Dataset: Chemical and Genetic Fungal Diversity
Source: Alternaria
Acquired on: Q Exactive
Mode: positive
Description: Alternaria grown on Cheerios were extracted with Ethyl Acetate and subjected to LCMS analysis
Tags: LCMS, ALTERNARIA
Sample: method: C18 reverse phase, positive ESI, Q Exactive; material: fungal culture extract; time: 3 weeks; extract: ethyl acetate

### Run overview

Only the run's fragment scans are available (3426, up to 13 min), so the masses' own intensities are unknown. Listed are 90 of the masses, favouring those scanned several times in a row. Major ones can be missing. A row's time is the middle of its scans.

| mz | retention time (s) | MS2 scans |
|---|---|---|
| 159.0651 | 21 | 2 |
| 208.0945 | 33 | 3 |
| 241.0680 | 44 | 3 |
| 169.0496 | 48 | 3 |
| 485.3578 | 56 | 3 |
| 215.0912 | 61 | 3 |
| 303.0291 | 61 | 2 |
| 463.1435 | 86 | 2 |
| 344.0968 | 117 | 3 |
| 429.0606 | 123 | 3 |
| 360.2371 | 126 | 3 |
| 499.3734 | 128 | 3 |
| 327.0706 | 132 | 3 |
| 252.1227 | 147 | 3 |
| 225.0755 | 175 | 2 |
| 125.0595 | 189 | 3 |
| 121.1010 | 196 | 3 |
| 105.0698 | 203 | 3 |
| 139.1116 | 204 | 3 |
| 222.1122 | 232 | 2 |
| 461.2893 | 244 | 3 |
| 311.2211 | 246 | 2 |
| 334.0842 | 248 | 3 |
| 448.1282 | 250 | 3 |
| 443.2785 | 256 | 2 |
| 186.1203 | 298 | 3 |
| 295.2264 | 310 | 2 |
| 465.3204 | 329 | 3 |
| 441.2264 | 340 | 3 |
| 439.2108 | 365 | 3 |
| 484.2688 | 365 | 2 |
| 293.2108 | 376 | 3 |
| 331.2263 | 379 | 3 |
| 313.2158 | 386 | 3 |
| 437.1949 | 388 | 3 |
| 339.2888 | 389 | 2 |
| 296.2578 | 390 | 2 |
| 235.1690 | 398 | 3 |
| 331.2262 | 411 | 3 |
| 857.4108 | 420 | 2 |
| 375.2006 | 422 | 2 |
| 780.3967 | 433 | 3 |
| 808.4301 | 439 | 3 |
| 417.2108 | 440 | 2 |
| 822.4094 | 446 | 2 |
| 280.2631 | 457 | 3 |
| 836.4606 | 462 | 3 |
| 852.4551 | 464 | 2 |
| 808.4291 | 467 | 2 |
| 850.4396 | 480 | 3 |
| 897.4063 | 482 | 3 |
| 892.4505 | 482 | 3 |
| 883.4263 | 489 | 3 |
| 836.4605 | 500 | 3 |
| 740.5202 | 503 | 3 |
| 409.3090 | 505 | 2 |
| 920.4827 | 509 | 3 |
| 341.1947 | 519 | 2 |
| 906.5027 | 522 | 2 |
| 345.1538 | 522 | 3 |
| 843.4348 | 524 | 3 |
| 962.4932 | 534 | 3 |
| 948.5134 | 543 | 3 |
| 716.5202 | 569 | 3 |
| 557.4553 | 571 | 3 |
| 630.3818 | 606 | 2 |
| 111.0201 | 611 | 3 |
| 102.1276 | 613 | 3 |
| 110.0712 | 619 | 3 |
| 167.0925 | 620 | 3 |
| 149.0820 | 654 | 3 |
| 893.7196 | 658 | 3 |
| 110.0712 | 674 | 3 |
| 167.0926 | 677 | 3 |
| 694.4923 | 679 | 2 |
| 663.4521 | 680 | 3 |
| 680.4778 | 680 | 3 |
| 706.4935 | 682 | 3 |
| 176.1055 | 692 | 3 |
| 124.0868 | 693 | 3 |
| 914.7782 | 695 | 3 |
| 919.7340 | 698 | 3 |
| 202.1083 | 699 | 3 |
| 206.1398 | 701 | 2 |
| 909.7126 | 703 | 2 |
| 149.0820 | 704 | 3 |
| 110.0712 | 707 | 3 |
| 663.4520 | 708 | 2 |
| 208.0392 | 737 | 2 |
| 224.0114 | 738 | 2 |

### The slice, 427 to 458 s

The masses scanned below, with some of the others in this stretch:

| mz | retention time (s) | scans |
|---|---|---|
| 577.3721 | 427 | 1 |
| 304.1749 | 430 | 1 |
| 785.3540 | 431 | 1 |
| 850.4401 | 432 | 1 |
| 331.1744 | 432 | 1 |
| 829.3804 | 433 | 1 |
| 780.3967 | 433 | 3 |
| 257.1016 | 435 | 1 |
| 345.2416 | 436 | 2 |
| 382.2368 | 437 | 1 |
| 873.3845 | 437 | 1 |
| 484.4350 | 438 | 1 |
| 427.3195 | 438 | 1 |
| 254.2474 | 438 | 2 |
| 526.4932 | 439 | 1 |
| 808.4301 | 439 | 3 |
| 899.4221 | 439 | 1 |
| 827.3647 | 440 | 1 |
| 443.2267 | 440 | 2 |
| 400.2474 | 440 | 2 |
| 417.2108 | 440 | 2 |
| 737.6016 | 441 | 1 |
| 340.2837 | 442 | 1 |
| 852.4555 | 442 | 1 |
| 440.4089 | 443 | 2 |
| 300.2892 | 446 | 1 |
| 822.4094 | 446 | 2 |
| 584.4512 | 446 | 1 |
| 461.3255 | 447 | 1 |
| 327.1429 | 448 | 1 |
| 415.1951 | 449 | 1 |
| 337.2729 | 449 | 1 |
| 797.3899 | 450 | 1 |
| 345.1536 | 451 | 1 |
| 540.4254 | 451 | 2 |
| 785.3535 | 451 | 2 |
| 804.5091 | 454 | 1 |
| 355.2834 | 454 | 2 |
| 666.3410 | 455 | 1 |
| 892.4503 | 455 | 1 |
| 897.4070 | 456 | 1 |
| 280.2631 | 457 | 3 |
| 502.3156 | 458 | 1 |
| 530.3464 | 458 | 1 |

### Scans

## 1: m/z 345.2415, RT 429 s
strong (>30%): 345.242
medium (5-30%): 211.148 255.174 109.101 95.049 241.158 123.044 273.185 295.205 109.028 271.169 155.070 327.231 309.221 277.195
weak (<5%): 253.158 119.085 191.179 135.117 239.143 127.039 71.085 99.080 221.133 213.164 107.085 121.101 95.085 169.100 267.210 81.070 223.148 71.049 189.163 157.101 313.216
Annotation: Composition C22H33O3+; not identified further.
Assigned peaks:
345.242 C22H33O3+ precursor
327.231 C22H31O2+
313.216 C21H29O2+
309.221 C22H29O+
295.205 C21H27O+
277.195 C21H25+
273.185 C18H25O2+
271.169 C18H23O2+
267.210 C20H27+
255.174 C18H23O+
241.158 C17H21O+
213.164 C16H21+
211.148 C16H19+
191.179 C14H23+
189.163 C14H21+
169.100 C13H13+
157.101 C12H13+
155.070 C8H11O3+
135.117 C10H15+
127.039 C6H7O3+
123.044 C7H7O2+
121.101 C9H13+
119.085 C9H11+
109.101 C8H13+
109.028 C6H5O2+
107.085 C8H11+
99.080 C6H11O+
95.085 C7H11+
95.049 C6H7O+
81.070 C6H9+
71.085 C5H11+
71.049 C4H7O+

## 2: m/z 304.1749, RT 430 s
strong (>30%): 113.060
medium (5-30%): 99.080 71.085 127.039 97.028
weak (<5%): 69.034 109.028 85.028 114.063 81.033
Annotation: Composition C14H26NO6+; not identified further.
Assigned peaks:
127.039 C6H7O3+
113.060 C6H9O2+
99.080 C6H11O+
97.028 C5H5O2+
71.085 C5H11+

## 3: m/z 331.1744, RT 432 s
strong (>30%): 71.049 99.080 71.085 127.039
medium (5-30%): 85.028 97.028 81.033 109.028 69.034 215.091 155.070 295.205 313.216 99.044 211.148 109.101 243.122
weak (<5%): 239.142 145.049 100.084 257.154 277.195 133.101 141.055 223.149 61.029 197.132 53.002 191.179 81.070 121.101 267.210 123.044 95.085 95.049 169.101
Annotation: Composition C16H27O7+; not identified further.
Assigned peaks:
243.122 C12H19O5+
215.091 C10H15O5+
155.070 C8H11O3+
127.039 C6H7O3+
109.101 C8H13+
109.028 C6H5O2+
99.080 C6H11O+
99.044 C5H7O2+
97.028 C5H5O2+
85.028 C4H5O2+
81.033 C5H5O+
71.085 C5H11+
71.049 C4H7O+
69.034 C4H5O+

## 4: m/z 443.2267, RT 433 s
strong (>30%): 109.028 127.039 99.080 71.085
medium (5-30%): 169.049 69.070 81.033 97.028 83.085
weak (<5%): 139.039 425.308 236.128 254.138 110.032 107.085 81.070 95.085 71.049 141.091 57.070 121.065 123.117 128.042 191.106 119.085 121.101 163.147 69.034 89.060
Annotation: Composition C22H35O9+; not identified further.
Assigned peaks:
169.049 C8H9O4+
139.039 C7H7O3+
127.039 C6H7O3+
109.028 C6H5O2+
99.080 C6H11O+
97.028 C5H5O2+
83.085 C6H11+
81.033 C5H5O+
71.085 C5H11+
69.070 C5H9+

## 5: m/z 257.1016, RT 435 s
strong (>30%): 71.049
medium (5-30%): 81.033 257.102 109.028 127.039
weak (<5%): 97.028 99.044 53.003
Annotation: Composition C12H17O6+; not identified further.
Assigned peaks:
257.102 C12H17O6+ precursor
127.039 C6H7O3+
109.028 C6H5O2+
81.033 C5H5O+
71.049 C4H7O+

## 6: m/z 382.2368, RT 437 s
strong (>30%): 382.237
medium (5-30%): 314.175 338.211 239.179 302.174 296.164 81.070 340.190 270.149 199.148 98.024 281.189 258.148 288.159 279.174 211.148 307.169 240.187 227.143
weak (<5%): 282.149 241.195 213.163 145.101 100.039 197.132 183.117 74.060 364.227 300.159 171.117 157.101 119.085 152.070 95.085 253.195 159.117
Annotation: Composition C24H32NO3+; not identified further.
Assigned peaks:
382.237 C24H32NO3+ precursor
364.227 C24H30NO2+
340.190 C21H26NO3+
338.211 C22H28NO2+
314.175 C19H24NO3+
307.169 C21H23O2+
302.174 C18H24NO3+
300.159 C18H22NO3+
296.164 C19H22NO2+
288.159 C17H22NO3+
282.149 C18H20NO2+
281.189 C20H25O+
279.174 C20H23O+
270.149 C17H20NO2+
258.148 C16H20NO2+
253.195 C19H25+
241.195 C18H25+
240.187 C18H24+•
239.179 C18H23+
227.143 C16H19O+
213.163 C16H21+
211.148 C16H19+
199.148 C15H19+
197.132 C15H17+
183.117 C14H15+
171.117 C13H15+
159.117 C12H15+
157.101 C12H13+
152.070 C8H10NO2+
145.101 C11H13+
119.085 C9H11+
100.039 C4H6NO2+
98.024 C4H4NO2+
95.085 C7H11+
81.070 C6H9+
74.060 C3H8NO+

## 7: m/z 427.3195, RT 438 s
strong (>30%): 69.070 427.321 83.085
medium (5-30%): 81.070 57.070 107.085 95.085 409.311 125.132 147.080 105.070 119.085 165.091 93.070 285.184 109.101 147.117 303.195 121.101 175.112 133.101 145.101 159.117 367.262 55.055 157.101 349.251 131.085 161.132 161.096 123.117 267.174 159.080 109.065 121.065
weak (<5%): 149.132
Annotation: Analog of Ergosterol peroxide (CC(C)C(C)C=CC(C)C1CCC2C1(C)CCC1C23C=CC2(CC(O)CCC12C)OO3); mass difference -2.0157, -H2. That gives C28H42O3 ([M+H]+). The scaffold is a hypothesis.
Assigned peaks:
427.321 C28H43O3+ precursor
267.174 C19H23O+
175.112 C12H15O+
161.132 C12H17+
161.096 C11H13O+
159.117 C12H15+
159.080 C11H11O+
157.101 C12H13+
149.132 C11H17+
147.117 C11H15+
147.080 C10H11O+
145.101 C11H13+
133.101 C10H13+
131.085 C10H11+
123.117 C9H15+
121.101 C9H13+
121.065 C8H9O+
119.085 C9H11+
109.101 C8H13+
107.085 C8H11+
105.070 C8H9+
95.085 C7H11+
93.070 C7H9+
83.085 C6H11+
81.070 C6H9+
69.070 C5H9+
57.070 C4H9+
55.055 C4H7+

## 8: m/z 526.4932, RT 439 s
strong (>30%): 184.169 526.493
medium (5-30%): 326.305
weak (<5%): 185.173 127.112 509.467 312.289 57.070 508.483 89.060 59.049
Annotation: Likely formula C31H63N3O3 ([M+H]+, ion C31H64N3O3+).
Structure candidates for C31H63N3O3 [M+H]+, most likely first:
CCCCCCCC(=O)NCCCNCCCCNC(=O)CCCCCCCCCCCCCCCO (in silico) 0.06
CCCCCCCCCCCCCC(O)CC(=O)NCCCCNCCCNC(=O)CCCCCCC (in silico) 0.04
not listed 0.90
Assigned peaks:
526.493 C31H64N3O3+ precursor
326.305 C20H40NO2+
184.169 C11H22NO+
127.112 C8H15O+

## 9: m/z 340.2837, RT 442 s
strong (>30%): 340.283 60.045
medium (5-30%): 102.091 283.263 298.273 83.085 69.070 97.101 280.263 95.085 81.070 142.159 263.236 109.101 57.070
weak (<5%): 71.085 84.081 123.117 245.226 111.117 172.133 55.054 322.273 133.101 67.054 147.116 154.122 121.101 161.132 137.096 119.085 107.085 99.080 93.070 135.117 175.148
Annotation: Composition C20H38NO3+; not identified further.
Assigned peaks:
340.283 C20H38NO3+ precursor
322.273 C20H36NO2+
298.273 C18H36NO2+
283.263 C18H35O2+
280.263 C18H34NO+
263.236 C18H31O+
245.226 C18H29+
175.148 C13H19+
172.133 C9H18NO2+
161.132 C12H17+
154.122 C9H16NO+
147.116 C11H15+
142.159 C9H20N+
137.096 C9H13O+
135.117 C10H15+
133.101 C10H13+
123.117 C9H15+
121.101 C9H13+
119.085 C9H11+
111.117 C8H15+
109.101 C8H13+
107.085 C8H11+
102.091 C5H12NO+
99.080 C6H11O+
97.101 C7H13+
95.085 C7H11+
93.070 C7H9+
84.081 C5H10N+
83.085 C6H11+
81.070 C6H9+
71.085 C5H11+
69.070 C5H9+
67.054 C5H7+
60.045 C2H6NO+
57.070 C4H9+
55.054 C4H7+

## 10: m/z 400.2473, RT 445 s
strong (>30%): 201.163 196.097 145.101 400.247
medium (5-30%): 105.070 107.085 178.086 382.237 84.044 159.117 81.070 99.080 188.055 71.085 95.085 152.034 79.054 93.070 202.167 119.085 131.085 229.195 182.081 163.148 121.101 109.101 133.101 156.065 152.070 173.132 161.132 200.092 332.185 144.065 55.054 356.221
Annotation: Tentative: Altersetin (C24H33NO4, [M+H]+), CC=CC=CC1C=CC2CC(C)CCC2C1(C)C(O)=C1C(=O)C(C(C)O)N=C1O, or a close isomer. Alternative with the same formula: CC=CC=CC1C=CC2CC(C)CCC2C1(C)C(=O)c1c(O)[nH]c(C(C)O)c1O.
Assigned peaks:
400.247 C24H34NO4+ precursor
382.237 C24H32NO3+
332.185 C19H26NO4+
201.163 C15H21+
196.097 C10H14NO3+
182.081 C9H12NO3+
178.086 C10H12NO2+
173.132 C13H17+
163.148 C12H19+
161.132 C12H17+
159.117 C12H15+
156.065 C7H10NO3+
152.070 C8H10NO2+
152.034 C7H6NO3+
145.101 C11H13+
133.101 C10H13+
131.085 C10H11+
121.101 C9H13+
119.085 C9H11+
109.101 C8H13+
107.085 C8H11+
105.070 C8H9+
95.085 C7H11+
93.070 C7H9+
84.044 C4H6NO+
81.070 C6H9+
79.054 C6H7+

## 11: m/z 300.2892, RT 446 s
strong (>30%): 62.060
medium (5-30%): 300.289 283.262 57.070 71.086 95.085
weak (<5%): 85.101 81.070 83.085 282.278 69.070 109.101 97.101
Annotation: Palmitoylethanolamide, C18H37NO2, [M+H]+, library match (level 2). SMILES CCCCCCCCCCCCCCCC(=O)NCCO The spectrum does not place double bonds or branches.
Assigned peaks:
300.289 C18H38NO2+ precursor
283.262 C18H35O2+
282.278 C18H36NO+
109.101 C8H13+
97.101 C7H13+
95.085 C7H11+
85.101 C6H13+
83.085 C6H11+
81.070 C6H9+
71.086 C5H11+
69.070 C5H9+
62.060 C2H8NO+
57.070 C4H9+

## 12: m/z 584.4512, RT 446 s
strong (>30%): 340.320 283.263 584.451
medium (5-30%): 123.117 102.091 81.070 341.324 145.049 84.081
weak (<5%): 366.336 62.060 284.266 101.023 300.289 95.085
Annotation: Likely formula C33H61NO7 ([M+H]+, ion C33H62NO7+). Likely class: Fatty Acyls.
Structure candidates for C33H61NO7 [M+H]+, most likely first:
CCCCCCCCCCCCCCCC(=O)OCCN1C(C)(C)CC(OC(=O)CCC(=O)OCCO)CC1(C)C (in silico) 0.19
not listed 0.81
Assigned peaks:
584.451 C33H62NO7+ precursor
366.336 C23H44NO2+
340.320 C21H42NO2+
283.263 C18H35O2+
145.049 C6H9O4+
123.117 C9H15+
102.091 C5H12NO+
84.081 C5H10N+
81.070 C6H9+

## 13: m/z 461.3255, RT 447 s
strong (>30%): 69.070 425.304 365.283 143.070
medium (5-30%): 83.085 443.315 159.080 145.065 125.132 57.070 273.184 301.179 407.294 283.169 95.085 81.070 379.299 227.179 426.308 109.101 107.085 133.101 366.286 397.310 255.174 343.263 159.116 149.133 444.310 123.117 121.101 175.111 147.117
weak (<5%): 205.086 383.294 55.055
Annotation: Composition C28H45O5+; not identified further.
Assigned peaks:
443.315 C28H43O4+
425.304 C28H41O3+
407.294 C28H39O2+
397.310 C27H41O2+
383.294 C26H39O2+
379.299 C27H39O+
365.283 C26H37O+
343.263 C23H35O2+
301.179 C19H25O3+
273.184 C18H25O2+
255.174 C18H23O+
227.179 C17H23+
205.086 C12H13O3+
175.111 C12H15O+
159.116 C12H15+
159.080 C11H11O+
149.133 C11H17+
147.117 C11H15+
145.065 C10H9O+
143.070 C7H11O3+
133.101 C10H13+
125.132 C9H17+
123.117 C9H15+
121.101 C9H13+
109.101 C8H13+
107.085 C8H11+
95.085 C7H11+
83.085 C6H11+
81.070 C6H9+
69.070 C5H9+
57.070 C4H9+
55.055 C4H7+

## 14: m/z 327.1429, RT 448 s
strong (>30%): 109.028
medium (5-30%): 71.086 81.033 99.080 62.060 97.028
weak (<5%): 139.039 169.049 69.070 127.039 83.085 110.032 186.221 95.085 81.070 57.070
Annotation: Composition C16H23O7+; not identified further.
Assigned peaks:
169.049 C8H9O4+
139.039 C7H7O3+
109.028 C6H5O2+
99.080 C6H11O+
97.028 C5H5O2+
81.033 C5H5O+
71.086 C5H11+

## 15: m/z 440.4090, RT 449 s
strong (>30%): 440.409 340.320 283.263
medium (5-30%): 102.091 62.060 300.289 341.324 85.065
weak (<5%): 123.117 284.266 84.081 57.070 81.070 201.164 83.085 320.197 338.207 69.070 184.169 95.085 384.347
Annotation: Likely formula C27H53NO3 ([M+H]+, ion C27H54NO3+). Likely class: Fatty Acyls.
Structure candidates for C27H53NO3 [M+H]+, most likely first:
CCCCCCCCCCCCCCCC(=O)OCCN1C(C)(C)CC(O)CC1(C)C (in silico) 0.20
not listed 0.80
Assigned peaks:
440.409 C27H54NO3+ precursor
340.320 C21H42NO2+
300.289 C18H38NO2+
283.263 C18H35O2+
201.164 C15H21+
123.117 C9H15+
102.091 C5H12NO+
85.065 C5H9O+
84.081 C5H10N+
81.070 C6H9+
62.060 C2H8NO+
57.070 C4H9+

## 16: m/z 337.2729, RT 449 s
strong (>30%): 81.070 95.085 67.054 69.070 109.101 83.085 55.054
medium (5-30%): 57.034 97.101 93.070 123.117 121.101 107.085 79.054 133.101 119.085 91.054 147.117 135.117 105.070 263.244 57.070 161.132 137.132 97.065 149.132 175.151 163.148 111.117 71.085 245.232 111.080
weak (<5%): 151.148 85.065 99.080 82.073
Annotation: Composition C21H37O3+; not identified further.
Assigned peaks:
163.148 C12H19+
161.132 C12H17+
151.148 C11H19+
149.132 C11H17+
147.117 C11H15+
137.132 C10H17+
135.117 C10H15+
133.101 C10H13+
123.117 C9H15+
121.101 C9H13+
119.085 C9H11+
111.117 C8H15+
111.080 C7H11O+
109.101 C8H13+
107.085 C8H11+
105.070 C8H9+
97.101 C7H13+
97.065 C6H9O+
95.085 C7H11+
93.070 C7H9+
91.054 C7H7+
85.065 C5H9O+
83.085 C6H11+
81.070 C6H9+
79.054 C6H7+
71.085 C5H11+
69.070 C5H9+
67.054 C5H7+
57.070 C4H9+
57.034 C3H5O+
55.054 C4H7+

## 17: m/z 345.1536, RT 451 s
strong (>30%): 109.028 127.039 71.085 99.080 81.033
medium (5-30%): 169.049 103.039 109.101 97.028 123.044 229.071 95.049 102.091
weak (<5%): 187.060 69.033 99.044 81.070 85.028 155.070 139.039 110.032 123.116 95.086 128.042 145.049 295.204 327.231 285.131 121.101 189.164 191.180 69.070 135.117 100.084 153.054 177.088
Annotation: Ion formula probably C16H25O8+.
Assigned peaks:
229.071 C10H13O6+
187.060 C8H11O5+
169.049 C8H9O4+
155.070 C8H11O3+
127.039 C6H7O3+
123.044 C7H7O2+
109.101 C8H13+
109.028 C6H5O2+
103.039 C4H7O3+
99.080 C6H11O+
99.044 C5H7O2+
97.028 C5H5O2+
95.049 C6H7O+
85.028 C4H5O2+
81.070 C6H9+
81.033 C5H5O+
71.085 C5H11+
69.033 C4H5O+

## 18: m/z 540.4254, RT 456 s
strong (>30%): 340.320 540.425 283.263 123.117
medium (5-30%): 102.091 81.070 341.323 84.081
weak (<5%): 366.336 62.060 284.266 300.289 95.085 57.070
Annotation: Composition C31H58NO6+; not identified further. Likely class: Fatty Acyls.
Assigned peaks:
540.425 C31H58NO6+ precursor
366.336 C23H44NO2+
340.320 C21H42NO2+
283.263 C18H35O2+
123.117 C9H15+
102.091 C5H12NO+
84.081 C5H10N+
81.070 C6H9+
62.060 C2H8NO+

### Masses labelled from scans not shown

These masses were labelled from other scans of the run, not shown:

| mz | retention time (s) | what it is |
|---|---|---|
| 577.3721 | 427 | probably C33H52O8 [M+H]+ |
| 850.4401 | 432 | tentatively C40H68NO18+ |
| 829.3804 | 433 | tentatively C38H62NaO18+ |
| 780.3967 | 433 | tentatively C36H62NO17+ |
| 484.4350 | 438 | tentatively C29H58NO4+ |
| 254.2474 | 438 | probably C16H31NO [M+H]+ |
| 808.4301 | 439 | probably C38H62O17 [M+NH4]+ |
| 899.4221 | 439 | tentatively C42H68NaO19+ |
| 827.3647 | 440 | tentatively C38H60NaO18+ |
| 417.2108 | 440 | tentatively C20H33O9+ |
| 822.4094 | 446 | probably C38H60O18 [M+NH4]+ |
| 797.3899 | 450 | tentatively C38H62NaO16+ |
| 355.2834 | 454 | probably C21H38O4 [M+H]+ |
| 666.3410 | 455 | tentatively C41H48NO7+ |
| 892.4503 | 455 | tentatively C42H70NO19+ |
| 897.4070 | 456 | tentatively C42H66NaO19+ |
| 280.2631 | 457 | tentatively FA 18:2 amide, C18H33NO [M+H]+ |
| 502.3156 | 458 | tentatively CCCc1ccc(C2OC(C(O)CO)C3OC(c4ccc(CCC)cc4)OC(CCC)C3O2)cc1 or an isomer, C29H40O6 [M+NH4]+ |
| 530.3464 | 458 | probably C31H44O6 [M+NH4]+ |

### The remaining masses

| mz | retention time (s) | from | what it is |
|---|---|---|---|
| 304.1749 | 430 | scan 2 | C14H26NO6+ |
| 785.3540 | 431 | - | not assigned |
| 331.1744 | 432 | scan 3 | C16H27O7+ |
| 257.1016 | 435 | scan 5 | C12H17O6+ |
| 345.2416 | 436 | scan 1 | C22H33O3+ |
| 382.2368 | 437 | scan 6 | C24H32NO3+ |
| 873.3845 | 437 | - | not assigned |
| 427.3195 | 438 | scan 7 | probably C28H42O3 [M+H]+ |
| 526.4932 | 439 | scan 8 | probably C31H63N3O3 [M+H]+ |
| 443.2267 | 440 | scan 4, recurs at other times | C22H35O9+ (perhaps background, or a peak's tail) |
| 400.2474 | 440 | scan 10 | tentatively Altersetin or an isomer, C24H33NO4 [M+H]+ |
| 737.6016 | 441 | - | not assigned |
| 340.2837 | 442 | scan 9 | C20H38NO3+ |
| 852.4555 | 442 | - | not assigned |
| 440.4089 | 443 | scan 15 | probably C27H53NO3 [M+H]+ |
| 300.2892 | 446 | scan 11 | putatively Palmitoylethanolamide or an isomer, C18H37NO2 [M+H]+ |
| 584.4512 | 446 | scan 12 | probably C33H61NO7 [M+H]+ |
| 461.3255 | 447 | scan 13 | C28H45O5+ |
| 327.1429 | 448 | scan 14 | C16H23O7+ |
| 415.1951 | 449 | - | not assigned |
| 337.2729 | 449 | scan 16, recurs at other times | C21H37O3+ (perhaps background, or a peak's tail) |
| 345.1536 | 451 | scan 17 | tentatively C16H25O8+ |
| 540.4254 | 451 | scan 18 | C31H58NO6+ |
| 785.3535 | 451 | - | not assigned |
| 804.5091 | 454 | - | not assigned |